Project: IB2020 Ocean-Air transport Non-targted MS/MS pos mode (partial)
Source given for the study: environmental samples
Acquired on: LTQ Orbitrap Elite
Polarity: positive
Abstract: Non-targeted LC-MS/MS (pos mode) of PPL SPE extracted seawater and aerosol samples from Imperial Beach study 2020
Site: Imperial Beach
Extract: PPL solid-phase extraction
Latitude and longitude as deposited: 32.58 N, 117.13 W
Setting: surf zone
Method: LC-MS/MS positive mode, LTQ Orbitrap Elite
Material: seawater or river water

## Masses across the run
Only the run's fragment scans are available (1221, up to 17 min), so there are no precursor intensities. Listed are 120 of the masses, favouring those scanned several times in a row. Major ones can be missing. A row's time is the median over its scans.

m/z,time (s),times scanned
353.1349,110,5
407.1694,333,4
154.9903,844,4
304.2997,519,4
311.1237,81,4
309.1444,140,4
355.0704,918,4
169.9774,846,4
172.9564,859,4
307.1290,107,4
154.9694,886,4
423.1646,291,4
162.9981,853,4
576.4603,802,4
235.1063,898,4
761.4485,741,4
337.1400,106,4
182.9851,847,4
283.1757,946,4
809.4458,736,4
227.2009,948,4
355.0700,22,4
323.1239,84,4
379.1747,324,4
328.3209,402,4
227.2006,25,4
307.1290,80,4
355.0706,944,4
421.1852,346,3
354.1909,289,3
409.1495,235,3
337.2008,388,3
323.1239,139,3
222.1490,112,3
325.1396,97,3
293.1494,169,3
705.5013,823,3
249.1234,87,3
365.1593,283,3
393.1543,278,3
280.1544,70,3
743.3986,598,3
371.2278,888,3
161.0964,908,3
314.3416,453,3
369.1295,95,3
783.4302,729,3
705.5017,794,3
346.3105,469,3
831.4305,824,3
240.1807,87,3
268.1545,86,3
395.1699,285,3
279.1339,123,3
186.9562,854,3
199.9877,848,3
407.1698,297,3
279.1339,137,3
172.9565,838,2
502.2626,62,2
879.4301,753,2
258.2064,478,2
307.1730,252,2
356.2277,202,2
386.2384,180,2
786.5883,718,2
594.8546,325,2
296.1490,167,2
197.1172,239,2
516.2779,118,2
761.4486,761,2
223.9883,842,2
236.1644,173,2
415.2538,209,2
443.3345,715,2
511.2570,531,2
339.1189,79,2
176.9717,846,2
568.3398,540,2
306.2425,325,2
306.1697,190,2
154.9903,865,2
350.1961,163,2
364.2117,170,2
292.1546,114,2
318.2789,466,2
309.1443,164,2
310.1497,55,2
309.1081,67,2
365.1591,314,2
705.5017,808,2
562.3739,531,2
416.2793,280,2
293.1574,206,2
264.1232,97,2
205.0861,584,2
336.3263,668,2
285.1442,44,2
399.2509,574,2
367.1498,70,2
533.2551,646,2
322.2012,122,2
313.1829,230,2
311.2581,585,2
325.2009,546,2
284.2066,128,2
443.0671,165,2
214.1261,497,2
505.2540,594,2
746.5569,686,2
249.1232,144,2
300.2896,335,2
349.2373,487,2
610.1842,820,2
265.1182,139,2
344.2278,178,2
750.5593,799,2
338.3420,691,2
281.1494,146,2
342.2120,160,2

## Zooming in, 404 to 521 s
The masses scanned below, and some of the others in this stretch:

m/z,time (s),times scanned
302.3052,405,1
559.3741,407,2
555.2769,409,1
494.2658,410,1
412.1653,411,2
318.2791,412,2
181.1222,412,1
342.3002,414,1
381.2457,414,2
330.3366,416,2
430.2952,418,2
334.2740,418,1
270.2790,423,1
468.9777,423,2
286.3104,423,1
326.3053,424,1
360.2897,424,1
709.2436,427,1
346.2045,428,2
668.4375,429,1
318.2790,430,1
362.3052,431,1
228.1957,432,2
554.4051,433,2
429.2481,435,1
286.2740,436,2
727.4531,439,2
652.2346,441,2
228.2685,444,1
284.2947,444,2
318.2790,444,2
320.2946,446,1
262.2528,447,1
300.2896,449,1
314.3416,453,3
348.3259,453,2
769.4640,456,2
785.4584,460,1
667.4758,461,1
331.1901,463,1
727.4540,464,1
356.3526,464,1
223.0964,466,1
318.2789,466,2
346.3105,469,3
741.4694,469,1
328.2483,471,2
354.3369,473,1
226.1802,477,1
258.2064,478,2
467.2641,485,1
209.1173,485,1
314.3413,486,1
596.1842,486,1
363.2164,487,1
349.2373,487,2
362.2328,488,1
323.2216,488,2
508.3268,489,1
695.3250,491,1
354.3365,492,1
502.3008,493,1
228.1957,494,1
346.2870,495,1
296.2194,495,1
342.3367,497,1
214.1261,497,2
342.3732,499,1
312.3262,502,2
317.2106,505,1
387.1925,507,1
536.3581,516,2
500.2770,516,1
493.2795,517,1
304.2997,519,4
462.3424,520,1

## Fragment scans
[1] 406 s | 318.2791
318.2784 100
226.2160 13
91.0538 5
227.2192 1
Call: C21H36NO+; most likely C21H36NO as [M]+. No structure assigned. Likely class: Benzene and substituted derivatives.
Peaks: 318.2784 = C21H36NO+ precursor; 226.2160 = C14H28NO+; 91.0538 = C7H7+
Structure candidates for C21H36NO [M]+, most likely first: CC(=O)CCCCCCCCCC[N+](C)(C)Cc1ccccc1 (in silico), p=23%; other, p=77%

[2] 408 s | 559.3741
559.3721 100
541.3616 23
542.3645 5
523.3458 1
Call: Ion formula probably C32H51N2O6+.
Peaks: 559.3721 = C32H51N2O6+ precursor; 541.3616 = C32H49N2O5+
Structure candidates for C32H50N2O6 [M+H]+, most likely first: CC1CC(C)CC(C)C(O)C(C#N)=CC=CCC(C2CCCC2C(=O)N2CCOCC2)OC(=O)CC(O)C(C)C1, p=12%; CC1(C)CC(C(CC(=O)O)NC(=O)CON=C2C=C3CCC4C(CCC5(C)C4CCC5(C)O)C3(C)CC2)CCO1, p=4%; other, p=84%

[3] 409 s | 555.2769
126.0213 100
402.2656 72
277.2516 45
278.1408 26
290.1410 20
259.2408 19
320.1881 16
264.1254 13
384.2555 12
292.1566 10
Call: C24H47N2O8S2+; most likely C24H46N2O8S2 as [M+H]+. No structure assigned.
Peaks: 402.2656 = C21H40NO4S+; 384.2555 = C21H38NO3S+; 320.1881 = C15H30NO4S+; 292.1566 = C13H26NO4S+; 290.1410 = C13H24NO4S+; 278.1408 = C12H24NO4S+; 277.2516 = C19H33O+; 264.1254 = C11H22NO4S+; 259.2408 = C19H31+; 126.0213 = C2H8NO3S+

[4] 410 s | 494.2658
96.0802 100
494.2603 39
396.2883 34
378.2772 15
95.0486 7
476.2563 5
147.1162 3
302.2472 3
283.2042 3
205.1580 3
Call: Precursor loses H3PO4 to 396.2883. Small ions: 96.0802 C6H10N+, 95.0486 C6H7O+.

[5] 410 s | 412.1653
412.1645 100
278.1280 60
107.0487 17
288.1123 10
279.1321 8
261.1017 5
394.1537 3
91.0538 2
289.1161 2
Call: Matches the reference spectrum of Coelenteramide. Formula C25H21N3O3, ion [M+H]+, structure OC(Cc1ccc(O)cc1)=Nc1ncc(-c2ccc(O)cc2)nc1Cc1ccccc1. Compound class: Benzenoids / Benzene and substituted derivatives.
Peaks: 412.1645 = C25H22N3O3+ precursor; 394.1537 = C25H20N3O2+; 288.1123 = C18H14N3O+; 278.1280 = C17H16N3O+; 261.1017 = C17H13N2O+ (*c1ncc(-c2ccc(O)cc2)nc1Cc1ccccc1); 107.0487 = C7H7O+ hydroxybenzyl; 91.0538 = C7H7+ benzyl/tropylium

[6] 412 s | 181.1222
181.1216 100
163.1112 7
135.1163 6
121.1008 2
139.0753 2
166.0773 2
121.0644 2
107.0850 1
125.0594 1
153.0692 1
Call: The ion is C11H17O2+.
Peaks: 181.1216 = C11H17O2+ precursor; 163.1112 = C11H15O+; 139.0753 = C8H11O2+; 135.1163 = C10H15+; 125.0594 = C7H9O2+; 121.1008 = C9H13+; 121.0644 = C8H9O+; 107.0850 = C8H11+
Structure candidates for C11H16O2 [M+H]+, most likely first: Dihydroactinidiolide, CC1(C)CCCC2(C)OC(=O)C=C12, p=26%; 4,4-dimethyl-2-(2-oxopropyl)cyclohex-2-en-1-one, CC(=O)CC1=CC(C)(C)CCC1=O, p=3%; other, p=71%

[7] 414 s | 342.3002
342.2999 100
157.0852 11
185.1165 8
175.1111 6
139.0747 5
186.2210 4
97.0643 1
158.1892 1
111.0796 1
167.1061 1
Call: The ion is C20H40NO3+.
Peaks: 342.2999 = C20H40NO3+ precursor; 186.2210 = C12H28N+; 185.1165 = C10H17O3+; 175.1111 = C12H15O+; 167.1061 = C10H15O2+; 158.1892 = C10H24N+; 157.0852 = C8H13O3+; 139.0747 = C8H11O2+; 111.0796 = C7H11O+; 97.0643 = C6H9O+

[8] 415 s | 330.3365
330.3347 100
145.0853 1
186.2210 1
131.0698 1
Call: Ion formula probably C20H44NO2+.

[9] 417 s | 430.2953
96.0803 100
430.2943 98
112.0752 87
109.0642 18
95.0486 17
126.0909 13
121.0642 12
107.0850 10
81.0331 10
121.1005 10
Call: The ion is C26H40NO4+.
Peaks: 430.2943 = C26H40NO4+ precursor; 126.0909 = C7H12NO+; 121.1005 = C9H13+; 121.0642 = C8H9O+; 112.0752 = C6H10NO+; 109.0642 = C7H9O+; 107.0850 = C8H11+; 96.0803 = C6H10N+; 95.0486 = C6H7O+; 81.0331 = C5H5O+

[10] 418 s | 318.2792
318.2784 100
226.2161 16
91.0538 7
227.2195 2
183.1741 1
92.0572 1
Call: The ion is C21H36NO+.
Peaks: 318.2784 = C21H36NO+ precursor; 226.2161 = C14H28NO+; 91.0538 = C7H7+

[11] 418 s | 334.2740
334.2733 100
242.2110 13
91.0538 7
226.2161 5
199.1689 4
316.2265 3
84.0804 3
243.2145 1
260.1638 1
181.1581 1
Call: C21H36NO2+; most likely C21H36NO2 as [M]+. No structure assigned. Likely class: Benzene and substituted derivatives.
Peaks: 334.2733 = C21H36NO2+ precursor; 242.2110 = C14H28NO2+; 226.2161 = C14H28NO+; 199.1689 = C12H23O2+; 181.1581 = C12H21O+; 91.0538 = C7H7+; 84.0804 = C5H10N+

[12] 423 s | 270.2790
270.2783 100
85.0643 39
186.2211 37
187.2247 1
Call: C17H36NO+; most likely C17H35NO as [M+H]+. No structure assigned.
Peaks: 270.2783 = C17H36NO+ precursor; 186.2211 = C12H28N+; 85.0643 = C5H9O+

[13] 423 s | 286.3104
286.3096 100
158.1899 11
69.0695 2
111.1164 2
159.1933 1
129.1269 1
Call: The ion is C18H40NO+.
Peaks: 286.3096 = C18H40NO+ precursor; 158.1899 = C10H24N+; 129.1269 = C8H17O+; 111.1164 = C8H15+; 69.0695 = C5H9+

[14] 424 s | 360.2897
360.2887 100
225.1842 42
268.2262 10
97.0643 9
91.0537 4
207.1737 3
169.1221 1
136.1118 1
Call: The ion is C23H38NO2+. Likely class: Benzene and substituted derivatives.
Peaks: 360.2887 = C23H38NO2+ precursor; 268.2262 = C16H30NO2+; 225.1842 = C14H25O2+; 207.1737 = C14H23O+; 97.0643 = C6H9O+; 91.0537 = C7H7+

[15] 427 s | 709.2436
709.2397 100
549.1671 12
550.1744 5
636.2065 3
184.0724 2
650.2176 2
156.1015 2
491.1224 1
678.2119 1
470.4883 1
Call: Small ions: 156.1015 C8H14NO2+.

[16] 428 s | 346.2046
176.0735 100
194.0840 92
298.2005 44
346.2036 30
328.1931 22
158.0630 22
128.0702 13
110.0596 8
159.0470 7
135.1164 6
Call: Ion formula probably C17H32NO4S+.
Peaks: 346.2036 = C17H32NO4S+ precursor; 328.1931 = C17H30NO3S+; 298.2005 = C16H28NO4+; 194.0840 = C7H16NO3S+; 176.0735 = C7H14NO2S+; 159.0470 = C7H11O2S+; 158.0630 = C7H12NOS+; 135.1164 = C10H15+; 128.0702 = C6H10NO2+; 110.0596 = C6H8NO+

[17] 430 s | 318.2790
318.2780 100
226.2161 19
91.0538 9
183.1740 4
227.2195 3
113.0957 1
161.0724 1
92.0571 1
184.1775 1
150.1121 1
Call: The ion is C21H36NO+.
Peaks: 318.2780 = C21H36NO+ precursor; 226.2161 = C14H28NO+; 183.1740 = C12H23O+; 113.0957 = C7H13O+; 91.0538 = C7H7+

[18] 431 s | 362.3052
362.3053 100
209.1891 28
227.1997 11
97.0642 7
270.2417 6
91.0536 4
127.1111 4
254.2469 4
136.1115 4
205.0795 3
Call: The ion is C23H40NO2+. Likely class: Benzene and substituted derivatives.
Peaks: 362.3053 = C23H40NO2+ precursor; 270.2417 = C16H32NO2+; 254.2469 = C16H32NO+; 227.1997 = C14H27O2+; 209.1891 = C14H25O+; 136.1115 = C9H14N+; 127.1111 = C8H15O+; 97.0642 = C6H9O+; 91.0536 = C7H7+

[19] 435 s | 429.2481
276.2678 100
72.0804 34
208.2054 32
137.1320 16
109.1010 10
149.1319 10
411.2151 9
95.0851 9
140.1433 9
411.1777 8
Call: Small ions: 149.1319 C11H17+, 140.1433 C9H18N+, 137.1320 C10H17+, 109.1010 C8H13+, 95.0851 C7H11+, 72.0804 C4H10N+.

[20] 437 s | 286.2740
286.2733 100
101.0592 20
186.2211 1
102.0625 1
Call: The ion is C17H36NO2+.
Peaks: 286.2733 = C17H36NO2+ precursor; 186.2211 = C12H28N+; 101.0592 = C5H9O2+

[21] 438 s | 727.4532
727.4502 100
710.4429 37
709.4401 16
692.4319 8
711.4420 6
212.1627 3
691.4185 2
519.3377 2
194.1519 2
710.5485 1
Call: Ion formula probably C41H63N2O9+. This scan alone may not settle the call.

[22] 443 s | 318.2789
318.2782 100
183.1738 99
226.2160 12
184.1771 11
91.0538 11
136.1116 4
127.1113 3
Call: The ion is C21H36NO+. Likely class: Benzene and substituted derivatives.
Peaks: 318.2782 = C21H36NO+ precursor; 226.2160 = C14H28NO+; 183.1738 = C12H23O+; 136.1116 = C9H14N+; 91.0538 = C7H7+

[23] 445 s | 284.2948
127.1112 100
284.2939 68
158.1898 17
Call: The ion is C18H38NO+.
Peaks: 284.2939 = C18H38NO+ precursor; 158.1898 = C10H24N+; 127.1112 = C8H15O+

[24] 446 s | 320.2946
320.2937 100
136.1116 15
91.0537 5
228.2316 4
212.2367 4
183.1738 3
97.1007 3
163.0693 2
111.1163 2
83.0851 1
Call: The ion is C21H38NO+. Likely class: Benzene and substituted derivatives.
Peaks: 320.2937 = C21H38NO+ precursor; 228.2316 = C14H30NO+; 212.2367 = C14H30N+; 183.1738 = C12H23O+; 136.1116 = C9H14N+; 111.1163 = C8H15+; 97.1007 = C7H13+; 91.0537 = C7H7+; 83.0851 = C6H11+

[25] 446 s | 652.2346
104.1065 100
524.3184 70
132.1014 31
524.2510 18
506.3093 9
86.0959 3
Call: Small ions: 132.1014 C6H14NO2+, 104.1065 C5H14NO+.

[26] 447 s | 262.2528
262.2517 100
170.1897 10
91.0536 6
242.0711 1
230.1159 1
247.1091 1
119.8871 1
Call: The ion is C18H32N+. Likely class: Benzene and substituted derivatives.
Peaks: 262.2517 = C18H32N+ precursor; 170.1897 = C11H24N+; 91.0536 = C7H7+
Structure candidates, most likely first: benzyl-dimethyl-nonylazanium, CCCCCCCCC[N+](C)(C)Cc1ccccc1 as [M]+, p=20%; N-benzyl-N-methyldecan-1-amine, CCCCCCCCCCN(C)Cc1ccccc1 as [M+H]+, p=11%; N,N-dimethyl-1-phenyldecan-2-amine, CCCCCCCCC(Cc1ccccc1)N(C)C as [M+H]+, p=4%; other, p=65%

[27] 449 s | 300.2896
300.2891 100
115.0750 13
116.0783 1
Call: The ion is C18H38NO2+.
Peaks: 300.2891 = C18H38NO2+ precursor; 115.0750 = C6H11O2+

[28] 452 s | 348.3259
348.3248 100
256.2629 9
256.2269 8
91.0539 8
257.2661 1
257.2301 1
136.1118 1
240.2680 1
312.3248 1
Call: C23H42NO+; most likely C23H42NO as [M]+. No structure assigned. Likely class: Benzene and substituted derivatives.
Peaks: 348.3248 = C23H42NO+ precursor; 256.2629 = C16H34NO+; 240.2680 = C16H34N+; 136.1118 = C9H14N+; 91.0539 = C7H7+
Structure candidates for C23H42NO [M]+, most likely first: CCCCCCCCCCCCC(O)C[N+](C)(C)Cc1ccccc1 (in silico), p=7%; CCCCCCCCCCCCCC(O)[N+](C)(C)Cc1ccccc1 (in silico), p=4%; benzyl-(1-hydroxytetradecan-2-yl)-dimethylazanium, CCCCCCCCCCCCC(CO)[N+](C)(C)Cc1ccccc1, p=3%; C[N+](C)(CCCCCCCCCCCCCCO)Cc1ccccc1 (in silico), p=3%; other, p=83%

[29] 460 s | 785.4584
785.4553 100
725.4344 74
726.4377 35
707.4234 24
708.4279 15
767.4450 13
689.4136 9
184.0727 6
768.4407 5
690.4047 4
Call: Precursor loses H2O to 767.4450, C2H4O2 to 725.4344.

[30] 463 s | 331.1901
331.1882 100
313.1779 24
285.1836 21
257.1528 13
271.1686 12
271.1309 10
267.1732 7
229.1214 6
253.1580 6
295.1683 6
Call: The ion is C20H27O4+.
Peaks: 331.1882 = C20H27O4+ precursor; 313.1779 = C20H25O3+; 295.1683 = C20H23O2+; 285.1836 = C19H25O2+; 271.1686 = C18H23O2+; 271.1309 = C17H19O3+; 267.1732 = C19H23O+; 257.1528 = C17H21O2+; 253.1580 = C18H21O+; 229.1214 = C15H17O2+

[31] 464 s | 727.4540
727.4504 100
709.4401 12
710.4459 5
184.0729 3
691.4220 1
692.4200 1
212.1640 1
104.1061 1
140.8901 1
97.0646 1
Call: C41H63N2O9+; most likely C41H62N2O9 as [M+H]+. No structure assigned.
Peaks: 727.4504 = C41H63N2O9+ precursor; 709.4401 = C41H61N2O8+; 212.1640 = C12H22NO2+; 104.1061 = C5H14NO+; 97.0646 = C6H9O+

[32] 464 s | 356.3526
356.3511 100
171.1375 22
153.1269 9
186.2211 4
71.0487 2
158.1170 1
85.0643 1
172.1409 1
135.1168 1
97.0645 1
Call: Ion formula probably C22H46NO2+.
Peaks: 356.3511 = C22H46NO2+ precursor; 186.2211 = C12H28N+; 171.1375 = C10H19O2+; 158.1170 = C8H16NO2+; 153.1269 = C10H17O+; 135.1168 = C10H15+; 85.0643 = C5H9O+; 71.0487 = C4H7O+

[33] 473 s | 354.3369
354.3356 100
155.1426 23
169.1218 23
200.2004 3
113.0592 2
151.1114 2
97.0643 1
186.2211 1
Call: The ion is C22H44NO2+.
Peaks: 354.3356 = C22H44NO2+ precursor; 200.2004 = C12H26NO+; 186.2211 = C12H28N+; 169.1218 = C10H17O2+; 155.1426 = C10H19O+; 151.1114 = C10H15O+; 113.0592 = C6H9O2+; 97.0643 = C6H9O+

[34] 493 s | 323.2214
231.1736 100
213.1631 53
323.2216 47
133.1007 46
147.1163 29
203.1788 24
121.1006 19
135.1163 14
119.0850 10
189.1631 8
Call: The ion is C19H31O4+.
Peaks: 323.2216 = C19H31O4+ precursor; 231.1736 = C16H23O+; 213.1631 = C16H21+; 203.1788 = C15H23+; 189.1631 = C14H21+; 147.1163 = C11H15+; 135.1163 = C10H15+; 133.1007 = C10H13+; 121.1006 = C9H13+; 119.0850 = C9H11+

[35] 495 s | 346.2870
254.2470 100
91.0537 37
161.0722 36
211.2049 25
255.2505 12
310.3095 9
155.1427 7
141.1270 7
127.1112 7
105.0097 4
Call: Formula candidates: C20H41ClNO+, score 0.11. Small ions: 155.1427 C10H19O+, 141.1270 C9H17O+, 127.1112 C8H15O+, 91.0537 C7H7+.

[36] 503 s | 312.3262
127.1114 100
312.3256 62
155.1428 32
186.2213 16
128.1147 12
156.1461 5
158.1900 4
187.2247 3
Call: The ion is C20H42NO+.
Peaks: 312.3256 = C20H42NO+ precursor; 186.2213 = C12H28N+; 158.1900 = C10H24N+; 155.1428 = C10H19O+; 127.1114 = C8H15O+

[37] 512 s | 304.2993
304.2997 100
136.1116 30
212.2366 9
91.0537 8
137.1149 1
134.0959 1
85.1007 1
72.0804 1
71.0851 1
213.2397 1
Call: C21H38N+; most likely C21H38N as [M]+. No structure assigned.
Peaks: 304.2997 = C21H38N+ precursor; 212.2366 = C14H30N+; 136.1116 = C9H14N+; 91.0537 = C7H7+

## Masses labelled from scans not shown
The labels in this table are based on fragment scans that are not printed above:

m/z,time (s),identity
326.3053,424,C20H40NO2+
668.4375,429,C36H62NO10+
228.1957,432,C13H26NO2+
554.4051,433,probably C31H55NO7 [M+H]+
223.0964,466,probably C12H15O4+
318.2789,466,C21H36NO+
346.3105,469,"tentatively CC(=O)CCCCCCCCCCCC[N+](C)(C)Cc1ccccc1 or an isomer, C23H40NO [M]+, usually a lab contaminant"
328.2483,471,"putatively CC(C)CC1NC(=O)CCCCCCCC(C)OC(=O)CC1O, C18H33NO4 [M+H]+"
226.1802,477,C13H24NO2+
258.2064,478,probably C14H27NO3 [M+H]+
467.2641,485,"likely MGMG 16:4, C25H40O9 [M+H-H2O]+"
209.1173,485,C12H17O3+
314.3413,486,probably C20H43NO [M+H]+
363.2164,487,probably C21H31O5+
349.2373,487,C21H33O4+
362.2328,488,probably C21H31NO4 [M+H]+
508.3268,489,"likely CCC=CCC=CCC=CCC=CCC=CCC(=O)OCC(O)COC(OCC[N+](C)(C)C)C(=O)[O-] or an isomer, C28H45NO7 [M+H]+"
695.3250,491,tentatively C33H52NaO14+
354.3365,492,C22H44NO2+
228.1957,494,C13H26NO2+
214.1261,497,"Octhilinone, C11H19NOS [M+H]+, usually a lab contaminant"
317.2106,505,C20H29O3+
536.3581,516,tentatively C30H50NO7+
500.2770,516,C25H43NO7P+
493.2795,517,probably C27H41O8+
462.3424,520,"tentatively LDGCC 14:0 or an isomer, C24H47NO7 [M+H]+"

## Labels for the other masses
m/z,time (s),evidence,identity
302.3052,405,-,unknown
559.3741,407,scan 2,tentatively C32H51N2O6+
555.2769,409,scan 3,probably C24H46N2O8S2 [M+H]+
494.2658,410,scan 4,unknown
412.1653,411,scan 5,"putatively Coelenteramide, C25H21N3O3 [M+H]+"
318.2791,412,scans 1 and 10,probably C21H36NO [M]+
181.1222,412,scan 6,C11H17O2+
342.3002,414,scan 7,C20H40NO3+
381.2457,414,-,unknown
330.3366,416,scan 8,tentatively C20H44NO2+
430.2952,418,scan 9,C26H40NO4+
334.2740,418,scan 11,probably C21H36NO2 [M]+
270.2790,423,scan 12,probably C17H35NO [M+H]+
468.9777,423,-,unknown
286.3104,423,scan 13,C18H40NO+
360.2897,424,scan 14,C23H38NO2+
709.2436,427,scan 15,unknown
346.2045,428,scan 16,tentatively C17H32NO4S+
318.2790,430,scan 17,C21H36NO+
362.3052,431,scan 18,C23H40NO2+
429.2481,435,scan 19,unknown
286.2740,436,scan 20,C17H36NO2+
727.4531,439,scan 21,tentatively C41H63N2O9+
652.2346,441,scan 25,unknown
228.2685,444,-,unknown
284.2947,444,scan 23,C18H38NO+
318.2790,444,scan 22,C21H36NO+
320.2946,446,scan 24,C21H38NO+
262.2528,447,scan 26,C18H32N+
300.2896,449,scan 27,C18H38NO2+
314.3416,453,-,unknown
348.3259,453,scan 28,probably C23H42NO [M]+
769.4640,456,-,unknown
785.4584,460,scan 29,unknown
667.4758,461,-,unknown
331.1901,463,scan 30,C20H27O4+
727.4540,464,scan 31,probably C41H62N2O9 [M+H]+
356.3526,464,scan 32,tentatively C22H46NO2+
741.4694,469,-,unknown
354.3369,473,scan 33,C22H44NO2+
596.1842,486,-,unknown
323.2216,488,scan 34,C19H31O4+
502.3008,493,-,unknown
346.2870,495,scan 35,unknown
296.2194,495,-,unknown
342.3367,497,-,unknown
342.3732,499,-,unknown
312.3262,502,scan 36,C20H42NO+
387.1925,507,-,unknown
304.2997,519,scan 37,probably C21H38N [M]+